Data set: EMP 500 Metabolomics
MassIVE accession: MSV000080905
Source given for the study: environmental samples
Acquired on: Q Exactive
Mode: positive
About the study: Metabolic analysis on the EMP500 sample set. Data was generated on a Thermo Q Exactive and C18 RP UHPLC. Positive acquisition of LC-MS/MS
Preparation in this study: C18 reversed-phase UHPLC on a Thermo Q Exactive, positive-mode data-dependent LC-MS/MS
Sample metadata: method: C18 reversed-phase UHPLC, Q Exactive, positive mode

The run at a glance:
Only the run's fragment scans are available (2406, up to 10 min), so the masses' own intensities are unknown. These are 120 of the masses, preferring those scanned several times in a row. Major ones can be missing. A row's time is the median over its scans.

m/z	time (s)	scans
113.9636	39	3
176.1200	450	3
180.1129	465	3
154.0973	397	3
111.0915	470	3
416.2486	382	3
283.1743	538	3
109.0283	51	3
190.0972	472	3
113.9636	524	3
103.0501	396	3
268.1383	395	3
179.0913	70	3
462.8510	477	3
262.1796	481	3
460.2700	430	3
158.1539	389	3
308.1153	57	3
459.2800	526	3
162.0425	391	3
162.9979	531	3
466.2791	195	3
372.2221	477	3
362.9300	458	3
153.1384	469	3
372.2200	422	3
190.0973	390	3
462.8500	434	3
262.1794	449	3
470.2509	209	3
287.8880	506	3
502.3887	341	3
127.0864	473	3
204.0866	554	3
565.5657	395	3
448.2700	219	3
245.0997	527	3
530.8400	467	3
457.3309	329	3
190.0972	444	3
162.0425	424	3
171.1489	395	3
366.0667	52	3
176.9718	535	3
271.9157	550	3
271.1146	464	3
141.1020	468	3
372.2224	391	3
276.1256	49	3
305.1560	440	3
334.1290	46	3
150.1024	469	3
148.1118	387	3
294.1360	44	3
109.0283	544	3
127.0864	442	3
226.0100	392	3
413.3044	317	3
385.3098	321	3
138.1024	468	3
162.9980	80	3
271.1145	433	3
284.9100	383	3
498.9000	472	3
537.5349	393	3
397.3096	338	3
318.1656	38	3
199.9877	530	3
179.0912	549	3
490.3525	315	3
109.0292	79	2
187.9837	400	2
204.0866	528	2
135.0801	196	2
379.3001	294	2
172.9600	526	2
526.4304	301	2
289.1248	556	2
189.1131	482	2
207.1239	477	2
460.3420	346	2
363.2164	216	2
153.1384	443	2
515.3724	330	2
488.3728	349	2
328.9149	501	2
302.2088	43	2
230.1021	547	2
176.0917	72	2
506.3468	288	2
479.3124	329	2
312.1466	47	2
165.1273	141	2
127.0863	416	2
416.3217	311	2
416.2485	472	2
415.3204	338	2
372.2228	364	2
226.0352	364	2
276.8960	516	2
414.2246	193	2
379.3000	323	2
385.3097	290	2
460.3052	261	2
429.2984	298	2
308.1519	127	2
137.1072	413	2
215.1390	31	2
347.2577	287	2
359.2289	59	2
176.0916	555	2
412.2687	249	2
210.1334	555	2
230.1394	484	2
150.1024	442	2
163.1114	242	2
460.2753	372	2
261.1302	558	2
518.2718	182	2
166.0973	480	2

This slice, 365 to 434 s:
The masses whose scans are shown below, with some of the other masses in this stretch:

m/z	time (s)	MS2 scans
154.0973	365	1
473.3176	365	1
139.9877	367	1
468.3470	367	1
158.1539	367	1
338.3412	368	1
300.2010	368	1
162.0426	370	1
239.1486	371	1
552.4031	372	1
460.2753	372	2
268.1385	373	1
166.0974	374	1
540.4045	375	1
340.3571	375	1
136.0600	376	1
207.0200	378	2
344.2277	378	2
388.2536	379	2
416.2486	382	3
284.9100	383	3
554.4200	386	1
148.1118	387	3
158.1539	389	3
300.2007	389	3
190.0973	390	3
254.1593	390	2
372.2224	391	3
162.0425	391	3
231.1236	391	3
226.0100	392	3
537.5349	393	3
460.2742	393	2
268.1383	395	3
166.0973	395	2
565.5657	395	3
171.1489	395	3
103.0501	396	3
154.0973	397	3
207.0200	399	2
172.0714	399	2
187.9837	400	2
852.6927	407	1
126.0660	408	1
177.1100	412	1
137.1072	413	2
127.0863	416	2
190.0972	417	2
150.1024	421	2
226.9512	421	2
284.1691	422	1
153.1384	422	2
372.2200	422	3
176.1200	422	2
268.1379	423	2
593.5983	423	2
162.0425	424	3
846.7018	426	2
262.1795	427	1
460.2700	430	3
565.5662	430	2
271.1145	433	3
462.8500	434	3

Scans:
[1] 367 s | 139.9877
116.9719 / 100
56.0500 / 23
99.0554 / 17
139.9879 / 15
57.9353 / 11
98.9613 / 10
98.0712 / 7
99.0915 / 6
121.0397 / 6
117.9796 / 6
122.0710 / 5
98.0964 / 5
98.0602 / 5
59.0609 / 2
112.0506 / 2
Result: Probably not a sample metabolite as such: nickel adduct ion, NiC4H6N2+. Confidence 0.60.

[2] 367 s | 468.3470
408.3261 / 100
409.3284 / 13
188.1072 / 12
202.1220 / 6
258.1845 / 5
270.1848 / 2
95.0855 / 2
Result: Fragment formulas: 408.3261 C28H42NO+, 202.1220 C13H16NO+, 188.1072 C12H14NO+. Ion C30H46NO3+, likely [M+H]+ of C30H45NO3; structure open. Confidence 0.91.

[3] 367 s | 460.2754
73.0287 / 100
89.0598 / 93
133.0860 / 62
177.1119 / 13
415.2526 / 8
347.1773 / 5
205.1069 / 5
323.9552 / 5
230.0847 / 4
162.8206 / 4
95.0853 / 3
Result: Assigned ions: 415.2526 C18H39O10+, 205.1069 C9H17O5+, 177.1119 C8H17O4+, 133.0860 C6H13O3+, 89.0598 C4H9O2+, 73.0287 C3H5O2+. Ion C19H42NO11+, likely [M+NH4]+ of C19H38O11; structure open. Confidence 0.96. Likely class: Carboxylic acids and derivatives.
Ranked candidates for C19H38O11 [M+NH4]+: 21% O=COCCOCCOCCOCCOCCOCCOCCOCCOCCO (in silico) | 79% other

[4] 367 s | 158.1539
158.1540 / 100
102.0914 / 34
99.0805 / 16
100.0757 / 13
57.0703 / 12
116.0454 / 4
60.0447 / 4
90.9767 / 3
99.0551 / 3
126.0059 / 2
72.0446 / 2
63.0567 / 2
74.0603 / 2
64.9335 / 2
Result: Ion C9H20NO+, likely [M+H]+ of C9H19NO; structure open. Confidence 0.91.
Ranked candidates for C9H19NO [M+H]+: 8% N,N-dibutylformamide, CCCCN(C=O)CCCC | 5% N-heptylacetamide, CCCCCCCNC(C)=O | 5% 3-methyl-N-propylpentanamide, CCCNC(=O)CC(C)CC | 82% other

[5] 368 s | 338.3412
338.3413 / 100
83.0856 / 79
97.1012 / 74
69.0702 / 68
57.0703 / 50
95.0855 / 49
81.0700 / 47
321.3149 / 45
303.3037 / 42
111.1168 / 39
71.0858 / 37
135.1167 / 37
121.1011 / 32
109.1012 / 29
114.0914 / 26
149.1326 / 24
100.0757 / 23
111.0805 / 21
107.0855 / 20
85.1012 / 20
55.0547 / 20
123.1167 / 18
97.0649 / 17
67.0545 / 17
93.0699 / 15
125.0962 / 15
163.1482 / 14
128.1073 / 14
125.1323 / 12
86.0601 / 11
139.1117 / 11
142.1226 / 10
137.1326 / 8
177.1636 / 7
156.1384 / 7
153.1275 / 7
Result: Fragments: 97.1012 C7H13+, 95.0855 C7H11+, 83.0856 C6H11+, 81.0700 C6H9+, 69.0702 C5H9+, 57.0703 C4H9+. [M+H]+ of FA 22:1 amide, C22H43NO; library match, given at the level the spectrum supports. (fatty acid amide)

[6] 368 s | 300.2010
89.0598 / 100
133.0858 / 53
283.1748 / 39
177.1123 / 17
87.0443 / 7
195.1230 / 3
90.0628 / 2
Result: Assigned ions: 283.1748 C12H27O7+, 133.0858 C6H13O3+, 89.0598 C4H9O2+, 87.0443 C4H7O2+. [M+NH4]+ of C12H26O7: Hexaethylene glycol, OCCOCCOCCOCCOCCOCCO. Confidence 0.94. Likely class: Organooxygen compounds.
Ranked candidates for C12H26O7 [M+NH4]+: 94% Hexaethylene glycol, OCCOCCOCCOCCOCCOCCO | 6% other

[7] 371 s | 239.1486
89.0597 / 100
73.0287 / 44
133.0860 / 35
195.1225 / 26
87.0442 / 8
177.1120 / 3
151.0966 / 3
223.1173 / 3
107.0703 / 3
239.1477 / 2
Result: Fragments: 89.0597 C4H9O2+, 73.0287 C3H5O2+. Ion formula C10H23O6+; adduct and structure open. Confidence 1.00. Likely class: Organooxygen compounds.

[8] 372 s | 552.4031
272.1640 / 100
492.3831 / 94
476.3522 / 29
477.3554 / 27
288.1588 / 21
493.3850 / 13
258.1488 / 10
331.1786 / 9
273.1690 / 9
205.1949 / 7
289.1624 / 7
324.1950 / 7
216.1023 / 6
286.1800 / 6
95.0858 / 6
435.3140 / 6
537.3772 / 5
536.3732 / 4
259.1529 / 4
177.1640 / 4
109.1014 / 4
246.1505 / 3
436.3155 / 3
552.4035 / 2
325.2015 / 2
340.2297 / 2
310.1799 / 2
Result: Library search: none. Formula: undetermined. Losses from the precursor: C2H4O2 to 492.3831. Fragments with one fitting formula: 95.0858 C7H11+.

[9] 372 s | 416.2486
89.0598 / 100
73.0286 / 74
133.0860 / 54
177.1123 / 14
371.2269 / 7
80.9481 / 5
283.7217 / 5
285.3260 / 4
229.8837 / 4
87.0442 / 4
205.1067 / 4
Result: Assigned ions: 371.2269 C16H35O9+, 177.1123 C8H17O4+, 133.0860 C6H13O3+, 89.0598 C4H9O2+, 73.0286 C3H5O2+. Ion C17H38NO10+, likely [M+NH4]+ of C17H34O10; structure open. Confidence 0.90. Likely class: Carboxylic acids and derivatives.
Ranked candidates for C17H34O10 [M+NH4]+: 21% O=COCCOCCOCCOCCOCCOCCOCCOCCO (in silico) | 79% other

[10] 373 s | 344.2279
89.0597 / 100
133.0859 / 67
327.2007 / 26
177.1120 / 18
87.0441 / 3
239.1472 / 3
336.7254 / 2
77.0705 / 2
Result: Fragment formulas: 327.2007 C14H31O8+, 177.1120 C8H17O4+, 133.0859 C6H13O3+, 89.0597 C4H9O2+. [M+NH4]+ of C14H30O8: heptaethylene glycol, OCCOCCOCCOCCOCCOCCOCCO. Confidence 0.96. Likely class: Organooxygen compounds.
Ranked candidates for C14H30O8 [M+NH4]+: 96% heptaethylene glycol, OCCOCCOCCOCCOCCOCCOCCO | 4% other

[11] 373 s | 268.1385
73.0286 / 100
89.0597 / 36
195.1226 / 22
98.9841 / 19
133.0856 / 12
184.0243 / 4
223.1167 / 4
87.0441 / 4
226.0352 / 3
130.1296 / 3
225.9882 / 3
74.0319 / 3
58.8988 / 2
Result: Fragment formulas: 89.0597 C4H9O2+, 73.0286 C3H5O2+. Ion C10H22NO7+, likely [M+NH4]+ of C10H18O7; structure open. Confidence 0.97. Likely class: Carboxylic acids and derivatives.
Ranked candidates for C10H18O7 [M+NH4]+: 44% 2-[2-[2-(2-formyloxyethoxy)ethoxy]ethoxy]ethyl formate, O=COCCOCCOCCOCCOC=O | 6% O=CC(=O)OCCOCCOCCOCCO (in silico) | 50% other

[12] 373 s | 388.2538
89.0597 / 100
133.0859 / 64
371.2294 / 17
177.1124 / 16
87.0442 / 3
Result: Fragments: 177.1124 C8H17O4+, 133.0859 C6H13O3+, 89.0597 C4H9O2+. [M+NH4]+ of C16H34O9: Octaethylene glycol, OCCOCCOCCOCCOCCOCCOCCOCCO. Confidence 0.90. Likely class: Organooxygen compounds.
Ranked candidates for C16H34O9 [M+NH4]+: 90% Octaethylene glycol, OCCOCCOCCOCCOCCOCCOCCOCCO | 10% other

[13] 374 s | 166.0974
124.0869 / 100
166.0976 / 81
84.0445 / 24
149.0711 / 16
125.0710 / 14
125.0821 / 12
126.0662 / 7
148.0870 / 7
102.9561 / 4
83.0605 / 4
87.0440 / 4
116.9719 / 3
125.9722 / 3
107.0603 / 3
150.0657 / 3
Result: Assigned product ions: 149.0711 C8H9N2O+, 125.0710 C6H9N2O+, 124.0869 C6H10N3+, 84.0445 C4H6NO+. Ion formula C8H12N3O+; adduct and structure open. Confidence 1.00.

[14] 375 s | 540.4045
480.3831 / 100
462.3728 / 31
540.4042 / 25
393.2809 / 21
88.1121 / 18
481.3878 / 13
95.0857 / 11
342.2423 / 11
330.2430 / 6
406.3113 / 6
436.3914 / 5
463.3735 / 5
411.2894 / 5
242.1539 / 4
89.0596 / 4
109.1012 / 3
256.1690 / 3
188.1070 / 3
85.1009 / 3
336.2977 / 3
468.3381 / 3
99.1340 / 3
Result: Ion C34H54NO4+, likely [M+H]+ of C34H53NO4; structure open. Confidence 0.73.

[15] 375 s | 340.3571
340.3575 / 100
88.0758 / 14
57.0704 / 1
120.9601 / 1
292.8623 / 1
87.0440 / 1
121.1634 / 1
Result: Fragments: 88.0758 C4H10NO+, 57.0704 C4H9+. Ion formula C22H46NO+; adduct and structure open. Confidence 0.93.
Ranked candidates for C22H45NO [M+H]+: 20% Docosanamide, CCCCCCCCCCCCCCCCCCCCCC(N)=O | 10% 4-octadecylmorpholine, CCCCCCCCCCCCCCCCCCN1CCOCC1 | 5% 4-(16-methylheptadecyl)morpholine, CC(C)CCCCCCCCCCCCCCCN1CCOCC1 | 65% other

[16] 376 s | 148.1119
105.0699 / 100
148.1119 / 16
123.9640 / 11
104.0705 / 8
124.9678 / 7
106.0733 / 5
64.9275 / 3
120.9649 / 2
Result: Ion formula C10H14N+; adduct and structure open. Confidence 0.99.

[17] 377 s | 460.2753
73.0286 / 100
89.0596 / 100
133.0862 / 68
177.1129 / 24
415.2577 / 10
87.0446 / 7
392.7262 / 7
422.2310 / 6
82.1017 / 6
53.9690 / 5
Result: Fragment formulas: 177.1129 C8H17O4+, 133.0862 C6H13O3+, 89.0596 C4H9O2+, 87.0446 C4H7O2+, 73.0286 C3H5O2+. Ion C19H42NO11+, likely [M+NH4]+ of C19H38O11; structure open. Confidence 0.96. Likely class: Carboxylic acids and derivatives.
Ranked candidates for C19H38O11 [M+NH4]+: 21% O=COCCOCCOCCOCCOCCOCCOCCOCCOCCO (in silico) | 79% other

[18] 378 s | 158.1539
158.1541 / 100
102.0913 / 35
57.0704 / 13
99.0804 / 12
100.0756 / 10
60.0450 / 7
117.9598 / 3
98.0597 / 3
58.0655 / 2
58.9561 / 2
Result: Assigned product ions: 102.0913 C5H12NO+, 100.0756 C5H10NO+, 99.0804 C6H11O+, 60.0450 C2H6NO+, 58.0655 C3H8N+, 57.0704 C4H9+. Ion C9H20NO+, likely [M+H]+ of C9H19NO; structure open. Confidence 0.94.
Ranked candidates for C9H19NO [M+H]+: 8% N,N-dibutylformamide, CCCCN(C=O)CCCC | 5% N-heptylacetamide, CCCCCCCNC(C)=O | 5% 3-methyl-N-propylpentanamide, CCCNC(=O)CC(C)CC | 82% other

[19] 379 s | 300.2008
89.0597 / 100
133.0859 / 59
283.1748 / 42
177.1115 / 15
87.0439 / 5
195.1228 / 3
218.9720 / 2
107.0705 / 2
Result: Peaks explained: 133.0859 C6H13O3+, 89.0597 C4H9O2+. [M+NH4]+ of C12H26O7: Hexaethylene glycol, OCCOCCOCCOCCOCCOCCO. Confidence 0.94. Likely class: Organooxygen compounds.
Ranked candidates for C12H26O7 [M+NH4]+: 94% Hexaethylene glycol, OCCOCCOCCOCCOCCOCCO | 6% other

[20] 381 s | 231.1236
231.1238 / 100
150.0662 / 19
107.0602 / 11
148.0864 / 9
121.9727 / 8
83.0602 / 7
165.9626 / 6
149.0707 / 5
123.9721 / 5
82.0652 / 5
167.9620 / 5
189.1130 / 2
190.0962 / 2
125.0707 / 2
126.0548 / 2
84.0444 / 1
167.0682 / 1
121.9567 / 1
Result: Peaks explained: 150.0662 C7H8N3O+, 148.0864 C8H10N3+, 107.0602 C6H7N2+. Ion C12H15N4O+, likely [M+H]+ of C12H14N4O; structure open. Confidence 0.95.
Ranked candidates for C12H14N4O [M+H]+: 6% Cc1cc(-n2c(C)nc(C)cc2=O)nc(C)n1 (in silico) | 4% Cc1cc(N2N=C(C3CC3)CC2=O)nc(C)n1 | 90% other

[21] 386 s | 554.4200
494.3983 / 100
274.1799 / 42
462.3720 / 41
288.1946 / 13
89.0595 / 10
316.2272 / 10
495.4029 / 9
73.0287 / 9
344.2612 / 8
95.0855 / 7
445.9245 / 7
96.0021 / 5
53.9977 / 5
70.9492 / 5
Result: Fragment formulas: 494.3983 C33H52NO2+, 274.1799 C17H24NO2+. Best ion formula, uncertain: C35H56NO4+. Confidence 0.90.
Ranked candidates for C35H55NO4 [M+H]+: 14% C=CCONC(=O)C12CCC(C(=C)C)C1C1CCC3C4(C)CCC(OC(C)=O)C(C)(C)C4CCC3(C)C1(C)CC2 | 3% CC(=O)OCC1CCC2C3CCC4=COC(C(C)C)CC4=C3C(CCCCCCCCCC=CC(N)=O)CC12C | 83% other

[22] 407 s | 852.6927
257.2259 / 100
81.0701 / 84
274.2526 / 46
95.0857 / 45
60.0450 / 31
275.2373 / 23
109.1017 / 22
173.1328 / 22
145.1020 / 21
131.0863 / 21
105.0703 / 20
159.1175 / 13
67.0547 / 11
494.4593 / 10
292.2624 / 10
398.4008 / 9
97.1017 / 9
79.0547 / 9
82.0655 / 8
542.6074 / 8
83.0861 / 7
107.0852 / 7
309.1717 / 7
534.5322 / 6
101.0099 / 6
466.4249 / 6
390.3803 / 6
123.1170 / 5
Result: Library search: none. Formula: undetermined. Fragments with one fitting formula: 173.1328 C13H17+, 109.1017 C8H13+, 95.0857 C7H11+, 81.0701 C6H9+, 60.0450 C2H6NO+.

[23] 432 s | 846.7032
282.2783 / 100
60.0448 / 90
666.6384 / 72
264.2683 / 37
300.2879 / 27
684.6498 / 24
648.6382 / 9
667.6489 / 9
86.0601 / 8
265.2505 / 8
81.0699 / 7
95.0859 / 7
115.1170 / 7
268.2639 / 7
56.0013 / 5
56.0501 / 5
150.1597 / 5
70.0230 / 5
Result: Peaks explained: 666.6384 C42H84NO4+, 282.2783 C18H36NO+, 264.2683 C18H34N+, 60.0448 C2H6NO+. Ion C48H96NO10+, likely [M+H]+ of C48H95NO10; structure open. Confidence 0.97. Likely class: Sphingolipids.

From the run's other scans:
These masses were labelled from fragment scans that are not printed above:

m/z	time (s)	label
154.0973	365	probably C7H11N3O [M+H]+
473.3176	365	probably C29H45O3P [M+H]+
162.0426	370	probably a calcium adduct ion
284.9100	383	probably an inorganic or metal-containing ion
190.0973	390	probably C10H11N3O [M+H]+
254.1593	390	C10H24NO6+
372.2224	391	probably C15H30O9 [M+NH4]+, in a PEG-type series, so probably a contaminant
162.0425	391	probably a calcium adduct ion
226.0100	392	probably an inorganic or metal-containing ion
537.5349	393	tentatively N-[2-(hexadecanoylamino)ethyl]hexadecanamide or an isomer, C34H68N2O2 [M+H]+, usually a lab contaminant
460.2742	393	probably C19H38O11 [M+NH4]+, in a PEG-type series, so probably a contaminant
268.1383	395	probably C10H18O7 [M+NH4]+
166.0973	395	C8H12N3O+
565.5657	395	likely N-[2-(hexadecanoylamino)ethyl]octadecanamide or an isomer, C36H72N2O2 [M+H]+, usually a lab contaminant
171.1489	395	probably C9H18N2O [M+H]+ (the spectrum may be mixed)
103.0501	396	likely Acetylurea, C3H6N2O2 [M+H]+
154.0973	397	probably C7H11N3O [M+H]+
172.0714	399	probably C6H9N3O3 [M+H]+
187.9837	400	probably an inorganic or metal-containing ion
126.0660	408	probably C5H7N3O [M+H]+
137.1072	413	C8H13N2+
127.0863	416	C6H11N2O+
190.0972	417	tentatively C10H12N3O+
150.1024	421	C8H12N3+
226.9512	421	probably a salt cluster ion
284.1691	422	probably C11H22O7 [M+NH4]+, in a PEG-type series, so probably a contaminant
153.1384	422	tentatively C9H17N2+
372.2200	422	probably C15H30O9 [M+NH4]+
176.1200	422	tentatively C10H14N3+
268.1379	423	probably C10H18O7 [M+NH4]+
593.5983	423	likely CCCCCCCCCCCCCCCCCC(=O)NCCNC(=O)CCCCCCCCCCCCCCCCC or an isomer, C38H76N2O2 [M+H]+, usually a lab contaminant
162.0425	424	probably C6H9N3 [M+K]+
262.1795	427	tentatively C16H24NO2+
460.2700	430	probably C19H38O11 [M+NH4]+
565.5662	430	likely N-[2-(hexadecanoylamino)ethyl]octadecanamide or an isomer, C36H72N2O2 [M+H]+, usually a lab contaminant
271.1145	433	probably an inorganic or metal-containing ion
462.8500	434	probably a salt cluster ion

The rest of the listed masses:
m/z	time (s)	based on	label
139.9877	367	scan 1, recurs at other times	probably a nickel adduct ion (perhaps background, or a peak's tail)
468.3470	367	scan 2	probably C30H45NO3 [M+H]+
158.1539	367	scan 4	probably C9H19NO [M+H]+
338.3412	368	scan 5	putatively FA 22:1 amide, C22H43NO [M+H]+, usually a lab contaminant
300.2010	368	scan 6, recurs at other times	Hexaethylene glycol, C12H26O7 [M+NH4]+, usually a lab contaminant (perhaps background, or a peak's tail)
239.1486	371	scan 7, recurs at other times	C10H23O6+ (perhaps background, or a peak's tail)
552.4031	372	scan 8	unknown
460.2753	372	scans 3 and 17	probably C19H38O11 [M+NH4]+, in a PEG-type series, so probably a contaminant
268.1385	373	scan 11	probably C10H18O7 [M+NH4]+
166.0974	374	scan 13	C8H12N3O+
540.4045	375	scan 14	probably C34H53NO4 [M+H]+
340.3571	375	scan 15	C22H46NO+
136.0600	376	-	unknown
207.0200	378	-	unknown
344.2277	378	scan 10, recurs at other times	heptaethylene glycol, C14H30O8 [M+NH4]+, usually a lab contaminant (perhaps background, or a peak's tail)
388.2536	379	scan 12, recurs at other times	Octaethylene glycol, C16H34O9 [M+NH4]+, usually a lab contaminant (perhaps background, or a peak's tail)
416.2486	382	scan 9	probably C17H34O10 [M+NH4]+, in a PEG-type series, so probably a contaminant
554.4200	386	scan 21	tentatively C35H56NO4+
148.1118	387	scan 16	C10H14N+
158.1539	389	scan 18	probably C9H19NO [M+H]+
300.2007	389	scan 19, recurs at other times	Hexaethylene glycol, C12H26O7 [M+NH4]+, usually a lab contaminant (perhaps background, or a peak's tail)
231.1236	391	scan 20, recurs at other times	probably C12H14N4O [M+H]+ (perhaps background, or a peak's tail)
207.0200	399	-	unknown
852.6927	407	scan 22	unknown
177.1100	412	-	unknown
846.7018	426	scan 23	probably C48H95NO10 [M+H]+